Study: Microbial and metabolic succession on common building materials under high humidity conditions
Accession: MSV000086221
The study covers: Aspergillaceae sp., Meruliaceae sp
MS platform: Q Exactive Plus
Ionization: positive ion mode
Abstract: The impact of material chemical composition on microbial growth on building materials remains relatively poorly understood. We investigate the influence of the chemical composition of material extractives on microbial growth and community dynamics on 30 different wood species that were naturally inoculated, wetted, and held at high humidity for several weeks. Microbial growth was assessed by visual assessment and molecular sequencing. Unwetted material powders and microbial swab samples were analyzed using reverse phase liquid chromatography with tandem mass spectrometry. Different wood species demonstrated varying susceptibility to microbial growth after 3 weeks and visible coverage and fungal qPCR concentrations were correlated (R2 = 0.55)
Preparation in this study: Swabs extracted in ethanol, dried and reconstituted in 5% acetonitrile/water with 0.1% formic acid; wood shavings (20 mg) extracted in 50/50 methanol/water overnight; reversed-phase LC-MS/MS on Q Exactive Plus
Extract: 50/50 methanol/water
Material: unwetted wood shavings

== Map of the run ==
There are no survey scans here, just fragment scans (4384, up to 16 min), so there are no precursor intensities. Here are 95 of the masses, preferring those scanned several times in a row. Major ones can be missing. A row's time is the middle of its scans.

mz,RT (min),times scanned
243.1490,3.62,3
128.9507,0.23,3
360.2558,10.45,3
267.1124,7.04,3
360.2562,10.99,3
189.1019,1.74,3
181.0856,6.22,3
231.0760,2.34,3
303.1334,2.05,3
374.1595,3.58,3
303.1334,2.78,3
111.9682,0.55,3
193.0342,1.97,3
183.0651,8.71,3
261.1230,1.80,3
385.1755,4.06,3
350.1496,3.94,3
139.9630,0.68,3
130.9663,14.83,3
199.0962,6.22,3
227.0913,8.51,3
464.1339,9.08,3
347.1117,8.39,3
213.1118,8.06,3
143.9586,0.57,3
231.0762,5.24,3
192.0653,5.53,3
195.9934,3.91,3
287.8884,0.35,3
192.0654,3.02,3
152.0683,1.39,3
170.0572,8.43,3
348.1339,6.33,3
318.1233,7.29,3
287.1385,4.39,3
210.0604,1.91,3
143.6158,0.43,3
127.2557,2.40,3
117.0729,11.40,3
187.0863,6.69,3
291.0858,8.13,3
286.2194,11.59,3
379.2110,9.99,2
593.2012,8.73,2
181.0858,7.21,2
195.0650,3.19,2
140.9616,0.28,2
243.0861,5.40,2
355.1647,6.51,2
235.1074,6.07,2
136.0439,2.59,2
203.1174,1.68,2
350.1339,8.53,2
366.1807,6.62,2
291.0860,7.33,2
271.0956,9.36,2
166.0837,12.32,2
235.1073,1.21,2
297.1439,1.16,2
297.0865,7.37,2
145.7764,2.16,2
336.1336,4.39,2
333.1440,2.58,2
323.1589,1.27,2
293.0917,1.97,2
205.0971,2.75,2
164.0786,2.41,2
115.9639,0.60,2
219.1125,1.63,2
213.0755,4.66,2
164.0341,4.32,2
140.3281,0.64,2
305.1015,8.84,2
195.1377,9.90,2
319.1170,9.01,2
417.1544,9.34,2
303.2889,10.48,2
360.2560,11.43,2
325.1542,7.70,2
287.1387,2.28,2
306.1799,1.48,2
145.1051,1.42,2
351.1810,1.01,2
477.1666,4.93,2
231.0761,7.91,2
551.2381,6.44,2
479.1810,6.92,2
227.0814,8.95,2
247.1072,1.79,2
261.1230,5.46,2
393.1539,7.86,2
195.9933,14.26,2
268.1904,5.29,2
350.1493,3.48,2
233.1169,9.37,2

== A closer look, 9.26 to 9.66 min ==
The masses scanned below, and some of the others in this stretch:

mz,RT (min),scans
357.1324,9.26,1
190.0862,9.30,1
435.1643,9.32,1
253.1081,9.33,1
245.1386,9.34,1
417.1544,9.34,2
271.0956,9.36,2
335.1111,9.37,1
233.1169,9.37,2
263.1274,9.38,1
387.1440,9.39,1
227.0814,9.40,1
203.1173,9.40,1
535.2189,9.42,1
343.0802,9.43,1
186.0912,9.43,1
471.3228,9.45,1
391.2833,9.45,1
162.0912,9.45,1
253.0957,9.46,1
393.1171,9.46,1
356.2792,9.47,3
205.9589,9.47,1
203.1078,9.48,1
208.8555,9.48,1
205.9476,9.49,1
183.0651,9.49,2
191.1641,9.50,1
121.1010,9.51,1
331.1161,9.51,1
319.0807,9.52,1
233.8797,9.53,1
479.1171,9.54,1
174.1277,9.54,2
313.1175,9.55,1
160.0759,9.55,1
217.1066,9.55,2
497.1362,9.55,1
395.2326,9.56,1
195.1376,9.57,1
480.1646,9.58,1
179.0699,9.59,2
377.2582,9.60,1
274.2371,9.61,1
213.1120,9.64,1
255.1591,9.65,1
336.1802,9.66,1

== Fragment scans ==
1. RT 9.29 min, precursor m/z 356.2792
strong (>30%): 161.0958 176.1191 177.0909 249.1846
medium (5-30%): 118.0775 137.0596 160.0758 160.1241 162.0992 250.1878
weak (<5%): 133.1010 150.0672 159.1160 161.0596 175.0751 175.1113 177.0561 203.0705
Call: [M+NH4]+ of C20H34O4; best candidate, uncertain: 1,4-bis(2-tert-butylperoxypropan-2-yl)benzene, CC(C)(C)OOC(C)(C)c1ccc(C(C)(C)OOC(C)(C)C)cc1. Estimated probability 0.56.
Chance of each structure for C20H34O4 [M+NH4]+:
- 1,4-bis(2-tert-butylperoxypropan-2-yl)benzene, CC(C)(C)OOC(C)(C)c1ccc(C(C)(C)OOC(C)(C)C)cc1, p=0.56
- something else, p=0.44
Annotated peaks:
- m/z 118.0775 C9H10+•
- m/z 137.0596 C8H9O2+
- m/z 159.1160 C12H15+
- m/z 160.0758 C10H10NO+
- m/z 161.0958 C11H13O+
- m/z 175.0751 C11H11O2+
- m/z 175.1113 C12H15O+
- m/z 176.1191 C12H16O+•
- m/z 177.0909 C11H13O2+

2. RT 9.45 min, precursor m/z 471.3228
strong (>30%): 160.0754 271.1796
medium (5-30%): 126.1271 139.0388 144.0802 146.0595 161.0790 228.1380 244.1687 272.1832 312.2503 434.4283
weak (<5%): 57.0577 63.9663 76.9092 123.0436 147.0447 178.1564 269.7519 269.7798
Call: Small ions: 144.0802 C10H10N+, 139.0388 C7H7O3+, 126.1271 C8H16N+. No formula scored well. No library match.

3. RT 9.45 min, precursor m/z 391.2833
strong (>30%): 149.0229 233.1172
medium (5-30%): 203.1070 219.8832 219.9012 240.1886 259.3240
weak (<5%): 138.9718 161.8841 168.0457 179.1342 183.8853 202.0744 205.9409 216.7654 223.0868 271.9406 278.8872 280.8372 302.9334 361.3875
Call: The ion is C24H39O4+. Estimated probability 0.93.
Chance of each structure for C24H38O4 [M+H]+:
- Di-n-2-propylpentylphthalate, CCCC(CCC)COC(=O)c1ccccc1C(=O)OCC(CCC)CCC, p=0.08
- CCCCCCCCC(C)OC(=O)c1ccccc1C(=O)OCCCC(C)C, p=0.04
- something else, p=0.88
Annotated peaks:
- m/z 149.0229 C8H5O3+
- m/z 203.1070 C13H15O2+
- m/z 233.1172 C14H17O3+

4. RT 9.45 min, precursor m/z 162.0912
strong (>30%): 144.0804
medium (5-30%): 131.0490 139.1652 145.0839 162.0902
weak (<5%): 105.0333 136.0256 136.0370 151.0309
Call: Ion formula probably C10H12NO+. Another ion of the same compound would help confirm this. Estimated probability 0.88.
Annotated peaks:
- m/z 131.0490 C9H7O+
- m/z 144.0804 C10H10N+
- m/z 162.0902 precursor

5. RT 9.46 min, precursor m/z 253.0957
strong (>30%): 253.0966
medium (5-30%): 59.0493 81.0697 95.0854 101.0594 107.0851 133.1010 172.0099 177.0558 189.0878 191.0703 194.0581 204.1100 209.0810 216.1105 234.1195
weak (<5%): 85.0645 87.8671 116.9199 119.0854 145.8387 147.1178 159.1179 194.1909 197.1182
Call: Small ions: 133.1010 C10H13+, 119.0854 C9H11+, 107.0851 C8H11+, 95.0854 C7H11+, 81.0697 C6H9+, 59.0493 C3H7O+. No formula scored well. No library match.

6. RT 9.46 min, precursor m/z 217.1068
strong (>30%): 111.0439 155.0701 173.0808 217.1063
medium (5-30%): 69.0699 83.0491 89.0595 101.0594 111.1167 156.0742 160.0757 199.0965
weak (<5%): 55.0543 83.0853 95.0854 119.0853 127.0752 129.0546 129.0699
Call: The ion is C10H17O5+. Estimated probability 0.99.
Annotated peaks:
- m/z 69.0699 C5H9+
- m/z 83.0491 C5H7O+
- m/z 89.0595 C4H9O2+
- m/z 101.0594 C5H9O2+
- m/z 111.0439 C6H7O2+
- m/z 111.1167 C8H15+
- m/z 155.0701 C8H11O3+
- m/z 173.0808 C8H13O4+
- m/z 199.0965 C10H15O4+
- m/z 217.1063 precursor

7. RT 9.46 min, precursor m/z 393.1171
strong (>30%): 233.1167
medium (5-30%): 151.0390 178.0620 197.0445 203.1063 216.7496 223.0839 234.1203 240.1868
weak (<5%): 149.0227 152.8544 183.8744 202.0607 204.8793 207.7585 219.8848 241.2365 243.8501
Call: Ion C19H21O9+, likely [M+H]+ of C19H20O9; structure open. This scan alone may not settle the call. Estimated probability 0.73.
Chance of each structure for C19H20O9 [M+H]+:
- COc1cc(C(=O)C(CO)Oc2c(OC)cc(C(=O)O)cc2OC)ccc1O (in silico), p=0.16
- something else, p=0.84
Annotated peaks:
- m/z 151.0390 C8H7O3+
- m/z 178.0620 C10H10O3+•
- m/z 197.0445 C9H9O5+
- m/z 203.1063 C13H15O2+
- m/z 233.1167 C14H17O3+

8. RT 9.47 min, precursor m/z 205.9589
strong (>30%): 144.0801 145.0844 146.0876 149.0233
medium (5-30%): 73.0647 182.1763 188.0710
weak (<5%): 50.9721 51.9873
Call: Ion formula probably C7H6Cl2NS+. Much of the strong signal is not assigned to this ion.

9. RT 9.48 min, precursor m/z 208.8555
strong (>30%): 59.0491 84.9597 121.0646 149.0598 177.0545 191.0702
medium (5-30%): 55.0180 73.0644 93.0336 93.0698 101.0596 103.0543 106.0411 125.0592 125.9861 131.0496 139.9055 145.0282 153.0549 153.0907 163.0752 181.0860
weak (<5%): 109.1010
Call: No formula scored well. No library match.

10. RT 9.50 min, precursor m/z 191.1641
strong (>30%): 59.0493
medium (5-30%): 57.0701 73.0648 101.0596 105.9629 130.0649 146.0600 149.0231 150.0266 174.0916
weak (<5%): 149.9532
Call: Ion C10H23O3+, likely [M+H]+ of C10H22O3; structure open. Estimated probability 0.93.
Chance of each structure for C10H22O3 [M+H]+:
- 1-(1-butoxypropan-2-yloxy)propan-2-ol, CCCCOCC(C)OCC(C)O, p=0.17
- 3-(3-butoxypropoxy)propan-1-ol, CCCCOCCCOCCCO (in silico), p=0.03
- something else, p=0.80
Annotated peaks:
- m/z 57.0701 C4H9+
- m/z 59.0493 C3H7O+
- m/z 73.0648 C4H9O+
- m/z 101.0596 C5H9O2+

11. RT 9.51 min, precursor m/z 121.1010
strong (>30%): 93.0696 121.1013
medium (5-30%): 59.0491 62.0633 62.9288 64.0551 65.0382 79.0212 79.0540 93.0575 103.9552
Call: The ion is C9H13+. This scan alone may not settle the call.

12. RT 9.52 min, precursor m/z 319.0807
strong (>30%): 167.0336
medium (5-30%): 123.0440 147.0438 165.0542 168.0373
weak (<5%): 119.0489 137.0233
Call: Level 3: related to the [M+H]+ ion of 3`,4,4`,5,7-Pentahydroxyflavan, Oc1cc(O)c2c(c1)OC(c1ccc(O)c(O)c1)CC2O, with +CO (+27.9949 Da). That gives C16H14O7 ([M+H]+). The link is tentative.
Annotated peaks:
- m/z 119.0489 C8H7O+
- m/z 123.0440 C7H7O2+
- m/z 137.0233 C7H5O3+
- m/z 147.0438 C9H7O2+
- m/z 165.0542 C9H9O3+
- m/z 167.0336 C8H7O4+

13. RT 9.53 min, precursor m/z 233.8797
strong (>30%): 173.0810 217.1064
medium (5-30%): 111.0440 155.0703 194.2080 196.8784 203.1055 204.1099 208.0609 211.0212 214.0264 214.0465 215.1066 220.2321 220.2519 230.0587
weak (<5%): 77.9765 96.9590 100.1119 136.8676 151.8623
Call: No formula scored well. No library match.

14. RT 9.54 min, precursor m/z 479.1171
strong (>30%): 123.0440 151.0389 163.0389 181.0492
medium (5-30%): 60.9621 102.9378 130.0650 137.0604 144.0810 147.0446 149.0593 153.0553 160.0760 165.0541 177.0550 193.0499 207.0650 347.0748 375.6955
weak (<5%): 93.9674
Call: Ion formula probably C22H23O12+. Estimated probability 0.88.
Annotated peaks:
- m/z 123.0440 C7H7O2+
- m/z 137.0604 C8H9O2+
- m/z 147.0446 C9H7O2+
- m/z 149.0593 C9H9O2+
- m/z 151.0389 C8H7O3+
- m/z 153.0553 C8H9O3+
- m/z 163.0389 C9H7O3+
- m/z 165.0541 C9H9O3+
- m/z 177.0550 C10H9O3+
- m/z 181.0492 C9H9O4+
- m/z 193.0499 C10H9O4+
- m/z 207.0650 C11H11O4+
- m/z 347.0748 C17H15O8+

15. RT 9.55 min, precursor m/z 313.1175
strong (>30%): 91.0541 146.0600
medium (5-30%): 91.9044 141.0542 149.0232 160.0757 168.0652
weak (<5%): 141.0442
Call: Ranked ion formulas (unconfirmed): C17H17N2O4+, score 0.82. Top candidate: [M+H]+ of C17H16N2O4. If C17H17N2O4+: assigned ions: 168.0652 C8H10NO3+, 160.0757 C10H10NO+, 149.0232 C8H5O3+, 146.0600 C9H8NO+, 141.0542 C7H9O3+, 141.0442 C9H5N2+, 91.0541 C7H7+. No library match.

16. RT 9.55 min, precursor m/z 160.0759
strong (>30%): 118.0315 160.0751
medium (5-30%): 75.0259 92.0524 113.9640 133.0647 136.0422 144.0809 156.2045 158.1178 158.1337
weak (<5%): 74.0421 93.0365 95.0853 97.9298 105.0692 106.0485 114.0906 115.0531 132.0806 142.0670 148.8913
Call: Losses from the precursor: HCN to 133.0647. Small ions: 144.0809 C10H10N+, 132.0806 C9H10N+, 105.0692 C8H9+, 95.0853 C7H11+. No formula scored well. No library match.

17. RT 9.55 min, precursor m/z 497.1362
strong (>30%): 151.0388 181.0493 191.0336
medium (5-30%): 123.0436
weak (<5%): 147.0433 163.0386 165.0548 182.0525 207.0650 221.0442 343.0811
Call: Ranked ion formulas (unconfirmed): C25H25N2O7S+, score 0.10. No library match.

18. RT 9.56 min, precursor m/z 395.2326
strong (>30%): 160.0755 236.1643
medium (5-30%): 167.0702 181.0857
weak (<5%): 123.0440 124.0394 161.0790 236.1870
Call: Ion formula probably C24H31N2O3+. Estimated probability 0.59.
Annotated peaks:
- m/z 160.0755 C10H10NO+
- m/z 167.0702 C9H11O3+
- m/z 181.0857 C10H13O3+
- m/z 236.1643 C14H22NO2+

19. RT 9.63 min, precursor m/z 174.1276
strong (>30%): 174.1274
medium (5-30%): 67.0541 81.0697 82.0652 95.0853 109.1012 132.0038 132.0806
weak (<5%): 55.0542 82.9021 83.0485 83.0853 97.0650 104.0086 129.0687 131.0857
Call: The ion is C12H16N+. This scan alone may not settle the call. Estimated probability 0.95.
Annotated peaks:
- m/z 55.0542 C4H7+
- m/z 67.0541 C5H7+
- m/z 81.0697 C6H9+
- m/z 82.0652 C5H8N+
- m/z 83.0853 C6H11+
- m/z 95.0853 C7H11+
- m/z 109.1012 C8H13+
- m/z 129.0687 C10H9+
- m/z 131.0857 C10H11+
- m/z 132.0806 C9H10N+
- m/z 174.1274 precursor

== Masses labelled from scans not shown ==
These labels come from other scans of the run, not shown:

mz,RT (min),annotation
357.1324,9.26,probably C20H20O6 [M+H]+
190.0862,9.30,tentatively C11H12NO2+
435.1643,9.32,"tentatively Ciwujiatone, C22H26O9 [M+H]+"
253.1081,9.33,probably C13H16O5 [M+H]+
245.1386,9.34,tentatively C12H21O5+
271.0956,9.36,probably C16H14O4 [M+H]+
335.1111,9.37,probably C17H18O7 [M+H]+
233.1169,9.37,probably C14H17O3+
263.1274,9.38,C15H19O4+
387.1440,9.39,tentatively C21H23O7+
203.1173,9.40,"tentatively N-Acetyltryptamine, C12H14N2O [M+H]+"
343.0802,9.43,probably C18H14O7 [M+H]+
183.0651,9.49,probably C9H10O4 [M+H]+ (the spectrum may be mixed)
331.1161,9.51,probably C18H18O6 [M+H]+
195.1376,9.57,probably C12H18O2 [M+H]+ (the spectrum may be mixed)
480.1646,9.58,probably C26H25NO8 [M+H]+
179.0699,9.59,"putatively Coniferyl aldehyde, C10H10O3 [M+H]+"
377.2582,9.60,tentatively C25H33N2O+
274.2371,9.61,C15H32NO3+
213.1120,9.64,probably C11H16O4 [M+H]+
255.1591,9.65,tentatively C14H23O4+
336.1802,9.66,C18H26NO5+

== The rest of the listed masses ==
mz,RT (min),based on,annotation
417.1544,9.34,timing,probably [M+H-H2O]+ of the molecule that gives 435.1643 (tentatively Ciwujiatone)
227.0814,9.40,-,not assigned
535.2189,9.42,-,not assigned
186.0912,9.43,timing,probably [M+H-NH3]+ of the molecule that gives 203.1173 (tentatively N-Acetyltryptamine)
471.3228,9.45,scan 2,not assigned
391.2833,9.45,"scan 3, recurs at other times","C24H39O4+ (perhaps background, or a peak's tail)"
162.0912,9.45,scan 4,tentatively C10H12NO+
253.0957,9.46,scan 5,not assigned
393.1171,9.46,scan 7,probably C19H20O9 [M+H]+
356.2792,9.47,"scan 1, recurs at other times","tentatively 1,4-bis(2-tert-butylperoxypropan-2-yl)benzene, C20H34O4 [M+NH4]+, usually a lab contaminant (perhaps background, or a peak's tail)"
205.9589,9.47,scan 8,tentatively C7H6Cl2NS+ (the spectrum may be mixed)
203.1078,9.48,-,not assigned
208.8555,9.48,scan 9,not assigned
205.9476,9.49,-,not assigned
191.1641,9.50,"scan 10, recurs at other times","probably C10H22O3 [M+H]+ (perhaps background, or a peak's tail)"
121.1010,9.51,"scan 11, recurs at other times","probably C9H13+ (perhaps background, or a peak's tail)"
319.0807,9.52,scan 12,probably C16H14O7 [M+H]+
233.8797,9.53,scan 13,not assigned
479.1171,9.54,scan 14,tentatively C22H23O12+
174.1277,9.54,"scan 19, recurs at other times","probably C12H16N+ (perhaps background, or a peak's tail)"
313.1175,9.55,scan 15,not assigned
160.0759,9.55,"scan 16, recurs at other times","not assigned (perhaps background, or a peak's tail)"
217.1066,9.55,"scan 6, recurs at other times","C10H17O5+ (perhaps background, or a peak's tail)"
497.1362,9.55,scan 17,not assigned
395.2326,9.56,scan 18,tentatively C24H31N2O3+

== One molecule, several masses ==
- At 9.32 min, 2 masses probably come from one molecule, tentatively Ciwujiatone (C22H26O9): 435.1643 [M+H]+ and 417.1544 [M+H-H2O]+.
- At 9.40 min, 2 masses probably come from one molecule, tentatively N-Acetyltryptamine (C12H14N2O): 203.1173 [M+H]+ and 186.0912 [M+H-NH3]+.